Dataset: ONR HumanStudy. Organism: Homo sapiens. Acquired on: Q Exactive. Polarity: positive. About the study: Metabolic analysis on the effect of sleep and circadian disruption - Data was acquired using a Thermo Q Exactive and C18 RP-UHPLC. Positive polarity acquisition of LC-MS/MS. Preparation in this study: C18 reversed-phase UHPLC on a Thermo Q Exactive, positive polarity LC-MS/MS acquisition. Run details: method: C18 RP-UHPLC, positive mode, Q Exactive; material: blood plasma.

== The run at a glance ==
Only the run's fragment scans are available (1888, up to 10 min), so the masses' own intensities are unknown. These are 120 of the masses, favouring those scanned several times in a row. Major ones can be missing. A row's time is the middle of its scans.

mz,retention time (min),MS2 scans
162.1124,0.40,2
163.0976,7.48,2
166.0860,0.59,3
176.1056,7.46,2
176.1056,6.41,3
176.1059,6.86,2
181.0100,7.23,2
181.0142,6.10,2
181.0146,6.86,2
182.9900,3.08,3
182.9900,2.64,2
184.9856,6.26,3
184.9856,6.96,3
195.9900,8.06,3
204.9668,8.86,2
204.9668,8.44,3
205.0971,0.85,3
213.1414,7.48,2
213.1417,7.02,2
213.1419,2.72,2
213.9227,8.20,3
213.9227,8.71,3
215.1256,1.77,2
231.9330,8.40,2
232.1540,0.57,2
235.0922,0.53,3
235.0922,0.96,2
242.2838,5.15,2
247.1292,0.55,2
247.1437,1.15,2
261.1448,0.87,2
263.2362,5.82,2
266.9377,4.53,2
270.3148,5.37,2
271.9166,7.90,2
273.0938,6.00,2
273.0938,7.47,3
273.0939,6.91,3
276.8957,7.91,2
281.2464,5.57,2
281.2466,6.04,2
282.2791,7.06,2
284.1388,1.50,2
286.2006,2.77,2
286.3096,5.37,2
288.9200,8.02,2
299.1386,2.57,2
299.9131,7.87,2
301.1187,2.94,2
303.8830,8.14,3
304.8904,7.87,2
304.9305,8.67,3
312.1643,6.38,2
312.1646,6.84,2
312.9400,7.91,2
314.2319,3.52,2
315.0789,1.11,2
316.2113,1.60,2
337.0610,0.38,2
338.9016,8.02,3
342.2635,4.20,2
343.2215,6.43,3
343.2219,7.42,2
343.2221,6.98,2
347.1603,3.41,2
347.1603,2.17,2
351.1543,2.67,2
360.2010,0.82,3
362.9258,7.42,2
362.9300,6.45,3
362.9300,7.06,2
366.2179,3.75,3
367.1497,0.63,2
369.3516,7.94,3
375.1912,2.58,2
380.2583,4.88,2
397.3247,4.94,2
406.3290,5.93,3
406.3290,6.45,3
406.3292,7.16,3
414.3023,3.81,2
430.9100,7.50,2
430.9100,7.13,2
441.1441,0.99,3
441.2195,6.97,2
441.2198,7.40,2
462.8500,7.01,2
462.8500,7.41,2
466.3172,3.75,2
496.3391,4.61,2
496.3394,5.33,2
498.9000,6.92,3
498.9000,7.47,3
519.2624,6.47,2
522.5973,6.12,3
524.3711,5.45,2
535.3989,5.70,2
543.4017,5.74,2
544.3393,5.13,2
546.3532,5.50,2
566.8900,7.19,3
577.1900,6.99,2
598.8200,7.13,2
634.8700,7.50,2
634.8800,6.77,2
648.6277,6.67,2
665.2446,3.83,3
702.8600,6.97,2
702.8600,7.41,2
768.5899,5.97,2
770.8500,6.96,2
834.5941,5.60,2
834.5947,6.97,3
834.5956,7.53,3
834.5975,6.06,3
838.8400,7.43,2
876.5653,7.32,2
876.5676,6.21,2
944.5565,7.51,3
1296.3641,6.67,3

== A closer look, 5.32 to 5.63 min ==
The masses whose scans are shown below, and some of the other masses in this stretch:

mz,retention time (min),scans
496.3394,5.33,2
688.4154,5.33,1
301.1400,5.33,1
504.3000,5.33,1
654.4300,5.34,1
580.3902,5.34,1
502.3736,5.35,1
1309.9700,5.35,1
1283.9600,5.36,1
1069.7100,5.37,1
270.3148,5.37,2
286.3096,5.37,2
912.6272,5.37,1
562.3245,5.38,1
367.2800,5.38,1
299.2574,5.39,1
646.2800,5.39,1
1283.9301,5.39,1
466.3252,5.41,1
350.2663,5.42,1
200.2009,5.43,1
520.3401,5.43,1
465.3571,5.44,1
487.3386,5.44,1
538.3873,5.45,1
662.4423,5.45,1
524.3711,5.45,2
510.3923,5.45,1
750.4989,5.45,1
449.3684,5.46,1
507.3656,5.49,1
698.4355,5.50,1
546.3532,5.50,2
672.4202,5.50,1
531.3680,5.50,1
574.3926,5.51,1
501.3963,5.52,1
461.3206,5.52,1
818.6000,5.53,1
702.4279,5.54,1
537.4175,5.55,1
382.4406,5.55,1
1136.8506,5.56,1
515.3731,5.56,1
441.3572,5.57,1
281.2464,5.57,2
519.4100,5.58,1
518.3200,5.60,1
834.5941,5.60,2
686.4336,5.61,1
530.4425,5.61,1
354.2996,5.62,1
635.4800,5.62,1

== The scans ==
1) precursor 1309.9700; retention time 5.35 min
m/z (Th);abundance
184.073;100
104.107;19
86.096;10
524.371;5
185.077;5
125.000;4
Fragments with one fitting formula: 104.107 C5H14NO+, 86.096 C5H12N+. Commonly read as 104.107 (choline), though other structures fit.

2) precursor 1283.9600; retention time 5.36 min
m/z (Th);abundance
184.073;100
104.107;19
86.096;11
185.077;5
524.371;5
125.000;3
Fragments with one fitting formula: 104.107 C5H14NO+, 86.096 C5H12N+. Commonly read as 104.107 (choline), though other structures fit.

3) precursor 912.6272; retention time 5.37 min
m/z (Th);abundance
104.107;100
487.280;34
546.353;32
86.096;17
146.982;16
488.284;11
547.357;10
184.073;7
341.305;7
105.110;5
Fragments with one fitting formula: 104.107 C5H14NO+, 86.096 C5H12N+. Commonly read as 104.107 (choline), though other structures fit.

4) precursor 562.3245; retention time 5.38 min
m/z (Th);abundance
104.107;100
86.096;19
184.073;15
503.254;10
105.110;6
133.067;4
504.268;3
Likely the lipid LPC 18:0 (C26H54NO7P, [M+K]+).
Fragment ions: 503.254 = C23H45KO7P+ | 104.107 = C5H14NO+ | 86.096 = C5H12N+

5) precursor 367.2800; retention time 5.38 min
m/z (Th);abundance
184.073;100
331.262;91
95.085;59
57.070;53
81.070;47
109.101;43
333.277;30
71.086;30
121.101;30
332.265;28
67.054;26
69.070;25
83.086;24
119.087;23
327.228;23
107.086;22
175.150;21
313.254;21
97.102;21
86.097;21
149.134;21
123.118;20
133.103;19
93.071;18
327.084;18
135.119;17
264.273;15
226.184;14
Fragments with one fitting formula: 121.101 C9H13+, 109.101 C8H13+, 107.086 C8H11+, 97.102 C7H13+, 95.085 C7H11+, 93.071 C7H9+, 86.097 C5H12N+, 83.086 C6H11+, 81.070 C6H9+, 71.086 C5H11+, 69.070 C5H9+, 67.054 C5H7+, 57.070 C4H9+.

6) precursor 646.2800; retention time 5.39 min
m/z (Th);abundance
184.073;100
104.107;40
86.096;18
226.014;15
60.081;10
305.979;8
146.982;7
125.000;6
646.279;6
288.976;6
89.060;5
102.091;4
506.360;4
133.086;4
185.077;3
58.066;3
Fragments with one fitting formula: 104.107 C5H14NO+, 89.060 C4H9O2+, 86.096 C5H12N+, 60.081 C3H10N+. Commonly read as 104.107 (choline), though other structures fit.

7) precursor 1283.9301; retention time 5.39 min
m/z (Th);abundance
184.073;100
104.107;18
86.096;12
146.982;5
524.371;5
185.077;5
Fragments with one fitting formula: 104.107 C5H14NO+, 86.096 C5H12N+. Commonly read as 104.107 (choline), though other structures fit.

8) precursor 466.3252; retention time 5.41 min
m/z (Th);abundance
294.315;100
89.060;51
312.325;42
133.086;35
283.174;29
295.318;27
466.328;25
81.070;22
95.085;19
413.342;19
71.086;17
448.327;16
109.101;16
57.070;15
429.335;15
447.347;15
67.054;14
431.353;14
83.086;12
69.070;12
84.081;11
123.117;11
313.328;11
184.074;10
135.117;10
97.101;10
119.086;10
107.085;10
Likely the lipid LPE O-18:1 (C23H48NO6P, [M+H]+).
Fragment ions: 466.328 = precursor | 312.325 = C20H42NO+ | 294.315 = C20H40N+ | 184.074 = C5H15NO4P+ | 135.117 = C10H15+ | 123.117 = C9H15+ | 119.086 = C9H11+ | 109.101 = C8H13+ | 107.085 = C8H11+ | 97.101 = C7H13+ | 95.085 = C7H11+ | 84.081 = C5H10N+ | 83.086 = C6H11+ | 81.070 = C6H9+ | 71.086 = C5H11+ | 69.070 = C5H9+ | 67.054 = C5H7+ | 57.070 = C4H9+

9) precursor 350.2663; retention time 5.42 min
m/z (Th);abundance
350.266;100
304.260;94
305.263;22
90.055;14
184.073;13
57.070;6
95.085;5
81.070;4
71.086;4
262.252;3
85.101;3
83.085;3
Ion C19H37NNaO3+, likely [M+Na]+ of C19H37NO3; structure open. Another ion of the same compound would help confirm this.
Fragment ions: 350.266 = precursor | 304.260 = C18H35NNaO+ | 95.085 = C7H11+ | 90.055 = C3H8NO2+ | 81.070 = C6H9+ | 57.070 = C4H9+

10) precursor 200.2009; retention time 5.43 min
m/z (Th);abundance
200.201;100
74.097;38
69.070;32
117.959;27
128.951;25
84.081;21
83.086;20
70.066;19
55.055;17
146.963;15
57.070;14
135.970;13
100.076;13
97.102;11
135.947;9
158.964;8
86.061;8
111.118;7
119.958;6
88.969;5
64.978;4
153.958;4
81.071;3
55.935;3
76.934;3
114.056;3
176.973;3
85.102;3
Ion C12H26NO+, likely [M+H]+ of C12H25NO; structure open.
Fragment ions: 200.201 = precursor | 100.076 = C5H10NO+ | 97.102 = C7H13+ | 86.061 = C4H8NO+ | 85.102 = C6H13+ | 84.081 = C5H10N+ | 83.086 = C6H11+ | 81.071 = C6H9+ | 74.097 = C4H12N+ | 70.066 = C4H8N+ | 69.070 = C5H9+ | 57.070 = C4H9+ | 55.055 = C4H7+

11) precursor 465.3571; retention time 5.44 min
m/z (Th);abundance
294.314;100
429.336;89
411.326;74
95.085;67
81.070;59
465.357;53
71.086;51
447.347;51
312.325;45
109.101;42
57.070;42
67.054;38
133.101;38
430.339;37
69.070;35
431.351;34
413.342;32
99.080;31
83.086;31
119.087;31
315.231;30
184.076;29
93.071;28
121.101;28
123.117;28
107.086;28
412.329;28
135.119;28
The ion is C28H49O5+.
Fragment ions: 465.357 = precursor | 447.347 = C28H47O4+ | 429.336 = C28H45O3+ | 411.326 = C28H43O2+ | 133.101 = C10H13+ | 123.117 = C9H15+ | 121.101 = C9H13+ | 109.101 = C8H13+ | 107.086 = C8H11+ | 99.080 = C6H11O+ | 95.085 = C7H11+ | 93.071 = C7H9+ | 83.086 = C6H11+ | 81.070 = C6H9+ | 71.086 = C5H11+ | 69.070 = C5H9+ | 67.054 = C5H7+ | 57.070 = C4H9+

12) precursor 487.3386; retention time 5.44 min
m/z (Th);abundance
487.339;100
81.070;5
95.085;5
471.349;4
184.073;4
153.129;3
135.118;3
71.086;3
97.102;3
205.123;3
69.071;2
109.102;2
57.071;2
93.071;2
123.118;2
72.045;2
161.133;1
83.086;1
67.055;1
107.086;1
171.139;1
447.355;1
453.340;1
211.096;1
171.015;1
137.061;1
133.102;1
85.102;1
Fragments with one fitting formula: 161.133 C12H17+, 133.102 C10H13+, 123.118 C9H15+, 107.086 C8H11+, 97.102 C7H13+, 95.085 C7H11+, 93.071 C7H9+, 85.102 C6H13+, 83.086 C6H11+, 81.070 C6H9+, 72.045 C3H6NO+, 71.086 C5H11+, 69.071 C5H9+, 67.055 C5H7+, 57.071 C4H9+.

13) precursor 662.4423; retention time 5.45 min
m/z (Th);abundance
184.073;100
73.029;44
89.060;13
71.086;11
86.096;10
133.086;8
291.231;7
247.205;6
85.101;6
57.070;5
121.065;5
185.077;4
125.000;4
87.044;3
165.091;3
Tentative formulas, best first: C41H60NO6+ 0.12. Fragments with one fitting formula: 89.060 C4H9O2+, 86.096 C5H12N+, 85.101 C6H13+, 73.029 C3H5O2+, 71.086 C5H11+, 57.070 C4H9+.

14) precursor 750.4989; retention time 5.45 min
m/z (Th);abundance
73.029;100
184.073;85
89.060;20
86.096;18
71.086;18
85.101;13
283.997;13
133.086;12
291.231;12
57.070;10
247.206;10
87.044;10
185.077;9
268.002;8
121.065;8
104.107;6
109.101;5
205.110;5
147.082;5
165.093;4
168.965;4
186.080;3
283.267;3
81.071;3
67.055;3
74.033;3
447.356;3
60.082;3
Fragments with one fitting formula: 109.101 C8H13+, 104.107 C5H14NO+, 89.060 C4H9O2+, 87.044 C4H7O2+, 86.096 C5H12N+, 85.101 C6H13+, 73.029 C3H5O2+, 71.086 C5H11+, 57.070 C4H9+. Commonly read as 89.060 (polyethylene glycol unit), though other structures fit.

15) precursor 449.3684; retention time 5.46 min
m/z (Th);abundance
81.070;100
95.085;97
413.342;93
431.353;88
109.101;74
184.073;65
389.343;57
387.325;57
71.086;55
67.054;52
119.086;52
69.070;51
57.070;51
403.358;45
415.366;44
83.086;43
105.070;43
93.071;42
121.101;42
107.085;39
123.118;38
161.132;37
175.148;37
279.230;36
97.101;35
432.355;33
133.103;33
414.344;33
Fragments with one fitting formula: 161.132 C12H17+, 121.101 C9H13+, 119.086 C9H11+, 109.101 C8H13+, 107.085 C8H11+, 105.070 C8H9+, 97.101 C7H13+, 95.085 C7H11+, 93.071 C7H9+, 83.086 C6H11+, 81.070 C6H9+, 71.086 C5H11+, 69.070 C5H9+, 67.054 C5H7+, 57.070 C4H9+.

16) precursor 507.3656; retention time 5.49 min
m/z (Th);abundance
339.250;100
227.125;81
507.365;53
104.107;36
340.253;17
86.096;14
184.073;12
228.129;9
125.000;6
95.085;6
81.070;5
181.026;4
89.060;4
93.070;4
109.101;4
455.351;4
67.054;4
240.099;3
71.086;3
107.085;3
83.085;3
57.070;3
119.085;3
Fragments with one fitting formula: 104.107 C5H14NO+, 95.085 C7H11+, 86.096 C5H12N+, 81.070 C6H9+. Commonly read as 104.107 (choline), though other structures fit.

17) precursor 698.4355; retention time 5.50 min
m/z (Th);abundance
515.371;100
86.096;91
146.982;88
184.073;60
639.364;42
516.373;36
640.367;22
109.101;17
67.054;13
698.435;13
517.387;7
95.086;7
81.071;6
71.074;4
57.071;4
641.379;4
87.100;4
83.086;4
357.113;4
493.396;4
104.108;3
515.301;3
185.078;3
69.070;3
Ion formula probably C35H66NNaO9P+.
Fragment ions: 698.435 = precursor | 641.379 = C32H59NaO9P+ | 639.364 = C32H57NaO9P+ | 146.982 = C2H5NaO4P+ | 109.101 = C8H13+ | 95.086 = C7H11+ | 86.096 = C5H12N+ | 83.086 = C6H11+ | 81.071 = C6H9+ | 67.054 = C5H7+ | 57.071 = C4H9+

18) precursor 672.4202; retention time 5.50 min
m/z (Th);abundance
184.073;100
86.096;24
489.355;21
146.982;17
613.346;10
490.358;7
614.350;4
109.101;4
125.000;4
Ion formula probably C33H64NNaO9P+. Class: Glycerophospholipids.
Fragment ions: 613.346 = C30H55NaO9P+ | 146.982 = C2H5NaO4P+ | 109.101 = C8H13+ | 86.096 = C5H12N+

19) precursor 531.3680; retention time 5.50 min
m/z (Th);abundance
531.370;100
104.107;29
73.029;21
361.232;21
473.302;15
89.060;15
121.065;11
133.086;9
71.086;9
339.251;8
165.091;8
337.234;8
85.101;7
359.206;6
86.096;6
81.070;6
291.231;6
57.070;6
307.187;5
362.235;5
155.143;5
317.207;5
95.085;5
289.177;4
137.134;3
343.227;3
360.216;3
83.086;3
Fragments with one fitting formula: 104.107 C5H14NO+, 95.085 C7H11+, 89.060 C4H9O2+, 86.096 C5H12N+, 85.101 C6H13+, 83.086 C6H11+, 81.070 C6H9+, 73.029 C3H5O2+, 71.086 C5H11+, 57.070 C4H9+. Commonly read as 104.107 (choline), 89.060 (polyethylene glycol unit), though other structures fit.

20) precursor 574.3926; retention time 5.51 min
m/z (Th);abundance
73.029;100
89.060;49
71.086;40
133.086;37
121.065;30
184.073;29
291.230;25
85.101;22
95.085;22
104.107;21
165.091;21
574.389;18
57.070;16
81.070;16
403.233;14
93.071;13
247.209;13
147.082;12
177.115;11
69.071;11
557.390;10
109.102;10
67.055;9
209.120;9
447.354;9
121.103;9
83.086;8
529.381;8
Ion formula probably C30H56NO9+.
Fragment ions: 574.389 = precursor | 557.390 = C30H55NO8+• | 403.233 = C20H35O8+ | 291.230 = C19H31O2+ | 177.115 = C11H15NO+• | 165.091 = C10H13O2+ | 133.086 = C6H13O3+ | 121.065 = C8H9O+ | 109.102 = C8H13+ | 95.085 = C7H11+ | 93.071 = C7H9+ | 89.060 = C4H9O2+ | 85.101 = C6H13+ | 83.086 = C6H11+ | 81.070 = C6H9+ | 73.029 = C3H5O2+ | 71.086 = C5H11+ | 69.071 = C5H9+ | 67.055 = C5H7+ | 57.070 = C4H9+

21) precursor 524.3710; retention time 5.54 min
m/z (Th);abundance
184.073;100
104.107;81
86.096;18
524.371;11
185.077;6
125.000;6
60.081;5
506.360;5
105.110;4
Comes out with scan 4, and the two masses fit one molecule, C26H54NO7P, as [M+K]+ there and [M+H]+ here. [M+H]+ of LPC 18:0, C26H54NO7P (rule-based lipid annotation). Branching and the place of the chain on the backbone are not determined.
Fragment ions: 524.371 = precursor | 506.360 = C26H53NO6P+ | 184.073 = C5H15NO4P+ | 125.000 = C2H6O4P+ | 104.107 = C5H14NO+ | 86.096 = C5H12N+ | 60.081 = C3H10N+

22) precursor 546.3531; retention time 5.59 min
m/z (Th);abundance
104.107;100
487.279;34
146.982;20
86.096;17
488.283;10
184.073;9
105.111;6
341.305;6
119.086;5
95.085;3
Ion C26H54NNaO7P+, likely [M+Na]+ of C26H54NO7P; structure open. Class: Glycerophospholipids.
Fragment ions: 487.279 = C23H45NaO7P+ | 341.305 = C21H41O3+ | 146.982 = C2H5NaO4P+ | 119.086 = C9H11+ | 104.107 = C5H14NO+ | 86.096 = C5H12N+

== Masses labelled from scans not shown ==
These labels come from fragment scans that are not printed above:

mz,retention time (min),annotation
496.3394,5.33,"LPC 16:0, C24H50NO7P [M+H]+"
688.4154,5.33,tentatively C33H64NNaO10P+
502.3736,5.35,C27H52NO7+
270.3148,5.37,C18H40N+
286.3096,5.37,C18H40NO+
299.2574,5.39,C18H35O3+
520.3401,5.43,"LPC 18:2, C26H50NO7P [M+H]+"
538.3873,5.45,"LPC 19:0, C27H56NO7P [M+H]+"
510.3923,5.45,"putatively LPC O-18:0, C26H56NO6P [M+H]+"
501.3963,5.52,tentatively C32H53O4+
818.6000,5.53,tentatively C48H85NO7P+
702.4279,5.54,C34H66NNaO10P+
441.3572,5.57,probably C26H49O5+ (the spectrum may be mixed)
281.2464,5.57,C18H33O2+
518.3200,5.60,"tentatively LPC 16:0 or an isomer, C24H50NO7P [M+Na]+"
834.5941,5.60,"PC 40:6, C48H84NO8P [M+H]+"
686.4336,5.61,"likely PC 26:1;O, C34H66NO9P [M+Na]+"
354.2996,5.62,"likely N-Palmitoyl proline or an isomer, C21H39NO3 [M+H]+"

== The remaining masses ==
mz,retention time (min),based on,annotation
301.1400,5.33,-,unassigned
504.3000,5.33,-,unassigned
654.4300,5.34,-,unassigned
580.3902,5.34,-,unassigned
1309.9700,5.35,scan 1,unassigned
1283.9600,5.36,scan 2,unassigned
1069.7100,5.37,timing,probably [2M+Na]+ of the molecule that gives 524.3711 (LPC 18:0)
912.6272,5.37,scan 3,unassigned
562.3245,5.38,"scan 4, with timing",probably [M+K]+ of the molecule that gives 524.3711 (LPC 18:0)
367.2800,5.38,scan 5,unassigned
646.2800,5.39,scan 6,unassigned
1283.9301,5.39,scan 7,unassigned
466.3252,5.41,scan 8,"likely LPE O-18:1, C23H48NO6P [M+H]+"
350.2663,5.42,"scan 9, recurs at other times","probably C19H37NO3 [M+Na]+ (perhaps background, or a peak's tail)"
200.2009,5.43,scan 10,probably C12H25NO [M+H]+
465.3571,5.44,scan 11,C28H49O5+
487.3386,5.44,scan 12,unassigned
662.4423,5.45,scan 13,unassigned
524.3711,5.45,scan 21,"LPC 18:0, C26H54NO7P [M+H]+"
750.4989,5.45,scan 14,unassigned
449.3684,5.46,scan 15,unassigned
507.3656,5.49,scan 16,unassigned
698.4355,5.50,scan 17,tentatively C35H66NNaO9P+
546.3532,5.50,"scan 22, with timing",probably [M+Na]+ of the molecule that gives 524.3711 (LPC 18:0)
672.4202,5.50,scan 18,tentatively C33H64NNaO9P+
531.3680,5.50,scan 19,unassigned
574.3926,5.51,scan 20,tentatively C30H56NO9+
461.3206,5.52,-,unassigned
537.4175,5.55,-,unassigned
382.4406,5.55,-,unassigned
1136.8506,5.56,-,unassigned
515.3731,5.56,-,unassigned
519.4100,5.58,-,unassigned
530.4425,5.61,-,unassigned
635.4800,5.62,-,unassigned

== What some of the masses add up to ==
- At 5.45 min, 4 masses probably come from one molecule, LPC 18:0 (C26H54NO7P): 524.3711 [M+H]+, 546.3532 [M+Na]+, 562.3245 [M+K]+ and 1069.7100 [2M+Na]+.